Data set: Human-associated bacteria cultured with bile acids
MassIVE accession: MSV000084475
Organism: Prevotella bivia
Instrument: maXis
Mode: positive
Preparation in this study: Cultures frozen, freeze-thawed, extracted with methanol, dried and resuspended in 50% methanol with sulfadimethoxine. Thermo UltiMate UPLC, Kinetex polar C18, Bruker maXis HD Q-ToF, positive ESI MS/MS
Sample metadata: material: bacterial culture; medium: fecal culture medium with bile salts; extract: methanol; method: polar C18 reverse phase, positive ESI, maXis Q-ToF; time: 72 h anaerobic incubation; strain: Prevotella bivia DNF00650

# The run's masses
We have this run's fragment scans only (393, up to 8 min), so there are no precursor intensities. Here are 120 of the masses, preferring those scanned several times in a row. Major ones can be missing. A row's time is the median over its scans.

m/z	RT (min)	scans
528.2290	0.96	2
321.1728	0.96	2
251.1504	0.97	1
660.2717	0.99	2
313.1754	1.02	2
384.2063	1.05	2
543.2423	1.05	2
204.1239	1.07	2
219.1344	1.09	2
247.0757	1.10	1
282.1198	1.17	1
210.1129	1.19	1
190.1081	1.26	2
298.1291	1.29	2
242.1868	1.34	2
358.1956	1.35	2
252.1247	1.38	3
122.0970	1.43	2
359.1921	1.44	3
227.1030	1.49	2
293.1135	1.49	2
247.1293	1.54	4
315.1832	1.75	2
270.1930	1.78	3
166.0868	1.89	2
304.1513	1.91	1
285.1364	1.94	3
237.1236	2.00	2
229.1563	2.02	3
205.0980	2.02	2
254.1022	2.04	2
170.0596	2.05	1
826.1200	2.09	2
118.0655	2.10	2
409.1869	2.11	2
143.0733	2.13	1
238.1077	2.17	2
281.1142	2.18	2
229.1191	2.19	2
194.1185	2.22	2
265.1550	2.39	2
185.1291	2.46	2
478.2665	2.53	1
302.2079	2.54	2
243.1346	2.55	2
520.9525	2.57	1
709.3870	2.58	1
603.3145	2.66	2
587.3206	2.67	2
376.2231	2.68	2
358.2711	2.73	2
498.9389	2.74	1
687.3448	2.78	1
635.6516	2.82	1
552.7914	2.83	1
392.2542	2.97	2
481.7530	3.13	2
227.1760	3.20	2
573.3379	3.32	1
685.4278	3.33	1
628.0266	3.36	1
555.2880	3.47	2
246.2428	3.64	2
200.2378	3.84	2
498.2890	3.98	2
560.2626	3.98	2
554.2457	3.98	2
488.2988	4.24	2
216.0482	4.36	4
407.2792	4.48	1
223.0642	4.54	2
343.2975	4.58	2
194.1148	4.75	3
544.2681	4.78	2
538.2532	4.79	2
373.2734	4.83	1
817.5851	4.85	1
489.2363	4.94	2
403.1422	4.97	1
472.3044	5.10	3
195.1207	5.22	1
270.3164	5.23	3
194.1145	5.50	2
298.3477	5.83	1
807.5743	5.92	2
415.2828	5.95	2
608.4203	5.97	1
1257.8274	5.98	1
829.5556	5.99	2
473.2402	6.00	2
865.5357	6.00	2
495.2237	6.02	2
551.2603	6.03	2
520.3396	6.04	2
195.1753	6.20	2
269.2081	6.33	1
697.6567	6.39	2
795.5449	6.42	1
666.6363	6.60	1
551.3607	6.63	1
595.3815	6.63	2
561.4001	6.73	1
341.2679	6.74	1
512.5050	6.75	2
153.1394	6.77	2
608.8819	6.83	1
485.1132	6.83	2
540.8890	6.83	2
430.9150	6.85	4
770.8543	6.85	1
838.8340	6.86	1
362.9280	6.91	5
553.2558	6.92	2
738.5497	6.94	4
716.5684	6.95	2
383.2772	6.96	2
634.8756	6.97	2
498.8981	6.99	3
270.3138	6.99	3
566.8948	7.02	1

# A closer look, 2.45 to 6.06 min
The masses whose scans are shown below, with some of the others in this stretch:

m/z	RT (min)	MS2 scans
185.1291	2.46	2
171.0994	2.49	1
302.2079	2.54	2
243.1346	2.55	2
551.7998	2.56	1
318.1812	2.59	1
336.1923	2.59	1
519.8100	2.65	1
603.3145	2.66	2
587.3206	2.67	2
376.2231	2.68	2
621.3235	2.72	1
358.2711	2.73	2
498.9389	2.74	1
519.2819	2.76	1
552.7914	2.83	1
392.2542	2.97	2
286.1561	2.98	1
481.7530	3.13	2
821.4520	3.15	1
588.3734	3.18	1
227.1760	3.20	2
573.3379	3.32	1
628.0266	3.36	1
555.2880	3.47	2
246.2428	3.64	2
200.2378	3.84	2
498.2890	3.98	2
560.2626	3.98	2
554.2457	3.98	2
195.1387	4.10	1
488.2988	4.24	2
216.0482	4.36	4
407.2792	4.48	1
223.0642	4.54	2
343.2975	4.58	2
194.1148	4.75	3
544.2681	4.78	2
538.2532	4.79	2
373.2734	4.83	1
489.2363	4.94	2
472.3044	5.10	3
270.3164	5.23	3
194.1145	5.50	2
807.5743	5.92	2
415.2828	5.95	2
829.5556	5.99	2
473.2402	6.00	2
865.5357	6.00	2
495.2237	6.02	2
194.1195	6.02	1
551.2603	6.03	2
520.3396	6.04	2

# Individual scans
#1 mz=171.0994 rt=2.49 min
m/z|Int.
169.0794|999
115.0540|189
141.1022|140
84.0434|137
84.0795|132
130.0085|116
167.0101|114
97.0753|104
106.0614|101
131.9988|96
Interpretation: Small ions: 97.0753 C5H9N2+.

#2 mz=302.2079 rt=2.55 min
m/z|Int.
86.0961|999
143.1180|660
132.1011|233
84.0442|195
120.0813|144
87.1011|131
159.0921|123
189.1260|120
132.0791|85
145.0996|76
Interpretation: Assigned product ions: 143.1180 C7H15N2O+, 132.1011 C6H14NO2+, 86.0961 C5H12N+. Likely formula C14H27N3O4 ([M+H]+, ion C14H28N3O4+).
Candidates for C14H27N3O4 [M+H]+, with the chance of each: 0.19 Gly-Leu-Leu, CC(C)CC(NC(=O)C(CC(C)C)NC(=O)CN)C(=O)O | 0.11 Gly-Leu-Ile, CCC(C)C(NC(=O)C(CC(C)C)NC(=O)CN)C(=O)O | 0.09 CC(C)CC(N)C(=O)NCC(=O)NC(CC(C)C)C(=O)O | 0.07 Gly-Ile-Ile, CCC(C)C(NC(=O)C(NC(=O)CN)C(C)CC)C(=O)O | 0.07 Gly-Ile-Leu, CCC(C)C(NC(=O)CN)C(=O)NC(CC(C)C)C(=O)O | 0.47 not listed

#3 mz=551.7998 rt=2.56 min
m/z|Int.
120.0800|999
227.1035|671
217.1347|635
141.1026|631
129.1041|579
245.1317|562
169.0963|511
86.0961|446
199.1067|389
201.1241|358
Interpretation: Small ions: 141.1026 C7H13N2O+, 120.0800 C8H10N+, 86.0961 C5H12N+.

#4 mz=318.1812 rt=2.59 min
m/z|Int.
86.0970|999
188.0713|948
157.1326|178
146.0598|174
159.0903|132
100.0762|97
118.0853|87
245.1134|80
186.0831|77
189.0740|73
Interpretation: Assigned ions: 188.0713 C11H10NO2+, 157.1326 C8H17N2O+, 86.0970 C5H12N+. Likely H-ile-trp-oh, CCC(C)C(N)C(=O)NC(Cc1c[nH]c2ccccc12)C(=O)O or a close isomer (C17H23N3O3, [M+H]+). Class: Carboxylic acids and derivatives.
Candidates for C17H23N3O3 [M+H]+, with the chance of each: 0.34 H-ile-trp-oh, CCC(C)C(N)C(=O)NC(Cc1c[nH]c2ccccc12)C(=O)O | 0.10 Leu-Trp, CC(C)CC(N)C(=O)NC(Cc1c[nH]c2ccccc12)C(=O)O | 0.56 not listed

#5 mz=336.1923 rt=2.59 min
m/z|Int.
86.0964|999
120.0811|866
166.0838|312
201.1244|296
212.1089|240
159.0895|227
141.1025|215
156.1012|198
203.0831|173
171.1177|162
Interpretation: Fragment formulas: 201.1244 C9H17N2O3+, 141.1025 C7H13N2O+, 120.0811 C8H10N+, 86.0964 C5H12N+. Best ion formula, uncertain: C17H26N3O4+.
Candidates for C17H25N3O4 [M+H]+, with the chance of each: 0.21 Leu-Gly-Phe, CC(C)CC(N)C(=O)NCC(=O)NC(Cc1ccccc1)C(=O)O | 0.10 Gly-Leu-Phe, CC(C)CC(NC(=O)CN)C(=O)NC(Cc1ccccc1)C(=O)O | 0.09 Ile-Gly-Phe, CCC(C)C(N)C(=O)NCC(=O)NC(Cc1ccccc1)C(=O)O | 0.04 Leu-Phe-Gly, CC(C)CC(N)C(=O)NC(Cc1ccccc1)C(=O)NCC(=O)O | 0.56 not listed

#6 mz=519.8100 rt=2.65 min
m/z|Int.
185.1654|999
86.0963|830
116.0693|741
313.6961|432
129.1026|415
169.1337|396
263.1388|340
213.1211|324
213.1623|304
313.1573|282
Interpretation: Small ions: 129.1026 C6H13N2O+, 86.0963 C5H12N+.

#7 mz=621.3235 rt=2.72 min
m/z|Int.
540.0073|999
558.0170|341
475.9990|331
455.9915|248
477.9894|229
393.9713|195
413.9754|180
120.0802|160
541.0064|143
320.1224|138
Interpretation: Likely formula C29H44N6O9 ([M+H]+, ion C29H45N6O9+). Much of the strong signal is not assigned to this ion.

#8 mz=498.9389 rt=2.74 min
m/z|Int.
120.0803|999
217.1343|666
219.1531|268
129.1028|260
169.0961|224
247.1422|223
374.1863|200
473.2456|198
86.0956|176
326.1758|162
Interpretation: Small ions: 129.1028 C6H13N2O+, 120.0803 C8H10N+, 86.0956 C5H12N+.

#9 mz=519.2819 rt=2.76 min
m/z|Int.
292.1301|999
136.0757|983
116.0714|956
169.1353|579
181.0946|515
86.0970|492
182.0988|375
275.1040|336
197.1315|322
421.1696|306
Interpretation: Assigned ions: 292.1301 C14H18N3O4+, 136.0757 C8H10NO+, 116.0714 C5H10NO2+, 86.0970 C5H12N+. Best ion formula, uncertain: C26H39N4O7+.

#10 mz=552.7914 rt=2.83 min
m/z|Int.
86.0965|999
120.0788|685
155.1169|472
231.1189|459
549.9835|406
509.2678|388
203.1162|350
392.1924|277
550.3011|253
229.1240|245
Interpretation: Small ions: 86.0965 C5H12N+.

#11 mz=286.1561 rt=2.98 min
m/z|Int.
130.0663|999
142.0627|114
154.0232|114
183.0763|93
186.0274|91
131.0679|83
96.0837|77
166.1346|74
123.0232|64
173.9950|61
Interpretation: Ion formula C16H20N3O2+; adduct and structure open. A better scan would help confirm this.

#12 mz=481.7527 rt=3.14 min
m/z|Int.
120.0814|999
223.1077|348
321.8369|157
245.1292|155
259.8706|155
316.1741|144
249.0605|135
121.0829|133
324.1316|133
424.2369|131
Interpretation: Small ions: 120.0814 C8H10N+.

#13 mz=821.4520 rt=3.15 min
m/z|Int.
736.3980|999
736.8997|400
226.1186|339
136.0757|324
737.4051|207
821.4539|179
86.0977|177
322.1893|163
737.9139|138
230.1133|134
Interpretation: No confident match or formula.

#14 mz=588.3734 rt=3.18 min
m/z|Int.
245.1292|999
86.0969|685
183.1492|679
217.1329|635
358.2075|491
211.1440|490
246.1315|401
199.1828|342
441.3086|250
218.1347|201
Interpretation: Best ion formula, uncertain: C31H50N5O6+.
Candidates for C31H49N5O6 [M+H]+, with the chance of each: 0.09 CCC(C)C(NC(=O)C(NC(=O)C1CCCN1C(=O)C(N)Cc1ccccc1)C(C)CC)C(=O)NC(C(=O)O)C(C)C | 0.08 CCC(C)C(NC(=O)C1CCCN1C(=O)C(N)Cc1ccccc1)C(=O)NC(CC(C)C)C(=O)NC(C(=O)O)C(C)C | 0.83 not listed

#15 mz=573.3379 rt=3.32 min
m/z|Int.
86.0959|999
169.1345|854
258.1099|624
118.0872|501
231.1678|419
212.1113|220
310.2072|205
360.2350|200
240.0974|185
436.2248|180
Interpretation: Small ions: 169.1345 C9H17N2O+, 118.0872 C5H12NO2+, 86.0959 C5H12N+.

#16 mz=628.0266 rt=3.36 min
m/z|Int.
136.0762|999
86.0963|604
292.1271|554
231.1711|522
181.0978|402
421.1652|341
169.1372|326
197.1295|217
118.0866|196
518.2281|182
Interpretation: Small ions: 136.0762 C8H10NO+, 118.0866 C5H12NO2+, 86.0963 C5H12N+.

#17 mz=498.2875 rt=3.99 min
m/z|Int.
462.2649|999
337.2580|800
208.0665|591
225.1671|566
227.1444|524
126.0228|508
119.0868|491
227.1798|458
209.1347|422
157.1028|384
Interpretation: Peaks explained: 462.2649 C26H40NO4S+, 337.2580 C17H37O6+, 225.1671 C14H25S+, 126.0228 C2H8NO3S+. Likely formula C26H43NO6S ([M+H]+, ion C26H44NO6S+). Class: Steroids and steroid derivatives.

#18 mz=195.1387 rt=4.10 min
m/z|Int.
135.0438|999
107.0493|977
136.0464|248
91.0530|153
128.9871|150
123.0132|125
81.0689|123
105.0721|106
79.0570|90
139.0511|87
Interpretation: Ion formula C12H19O2+; adduct and structure open. A better scan would help confirm this. Much of the strong signal is not assigned to this ion.

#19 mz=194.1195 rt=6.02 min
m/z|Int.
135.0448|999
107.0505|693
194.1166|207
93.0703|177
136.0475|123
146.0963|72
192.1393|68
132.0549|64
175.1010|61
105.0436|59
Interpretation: Mass differences fit C3H9N to 135.0448. Small ions: 93.0703 C7H9+.

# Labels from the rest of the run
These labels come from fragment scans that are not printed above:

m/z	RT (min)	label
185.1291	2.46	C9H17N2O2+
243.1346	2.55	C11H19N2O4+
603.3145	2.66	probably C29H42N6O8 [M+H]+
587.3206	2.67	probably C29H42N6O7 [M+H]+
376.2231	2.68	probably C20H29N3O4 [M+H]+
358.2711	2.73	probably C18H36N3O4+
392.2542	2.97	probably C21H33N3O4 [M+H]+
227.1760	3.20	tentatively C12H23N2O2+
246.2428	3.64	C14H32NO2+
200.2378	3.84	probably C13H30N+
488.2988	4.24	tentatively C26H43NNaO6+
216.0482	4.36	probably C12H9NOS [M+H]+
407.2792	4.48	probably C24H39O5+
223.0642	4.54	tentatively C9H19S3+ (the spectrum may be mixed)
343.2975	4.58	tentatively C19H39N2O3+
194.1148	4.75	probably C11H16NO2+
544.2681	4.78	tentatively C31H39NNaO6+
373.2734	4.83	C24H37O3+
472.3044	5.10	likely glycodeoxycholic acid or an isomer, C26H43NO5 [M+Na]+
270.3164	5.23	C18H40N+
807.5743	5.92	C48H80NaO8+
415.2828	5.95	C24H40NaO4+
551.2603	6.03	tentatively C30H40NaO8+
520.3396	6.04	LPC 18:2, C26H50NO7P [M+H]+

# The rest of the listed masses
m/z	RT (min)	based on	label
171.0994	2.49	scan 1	unknown
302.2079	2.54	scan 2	probably C14H27N3O4 [M+H]+
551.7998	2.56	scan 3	unknown
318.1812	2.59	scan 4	likely H-ile-trp-oh or an isomer, C17H23N3O3 [M+H]+
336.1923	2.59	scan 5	tentatively C17H26N3O4+
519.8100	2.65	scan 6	unknown
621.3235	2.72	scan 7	probably C29H44N6O9 [M+H]+ (the spectrum may be mixed)
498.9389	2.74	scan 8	unknown
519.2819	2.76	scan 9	tentatively C26H39N4O7+
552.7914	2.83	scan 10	unknown
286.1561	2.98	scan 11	probably C16H20N3O2+
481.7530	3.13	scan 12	unknown
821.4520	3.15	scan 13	unknown
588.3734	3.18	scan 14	tentatively C31H50N5O6+
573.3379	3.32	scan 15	unknown
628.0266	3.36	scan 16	unknown
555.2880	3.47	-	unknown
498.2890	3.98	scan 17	probably C26H43NO6S [M+H]+
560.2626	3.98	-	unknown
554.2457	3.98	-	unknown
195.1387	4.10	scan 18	probably C12H19O2+ (the spectrum may be mixed)
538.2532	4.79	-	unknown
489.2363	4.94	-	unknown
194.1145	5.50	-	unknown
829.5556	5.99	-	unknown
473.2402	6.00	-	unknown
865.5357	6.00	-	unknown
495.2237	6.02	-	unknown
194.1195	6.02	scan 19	unknown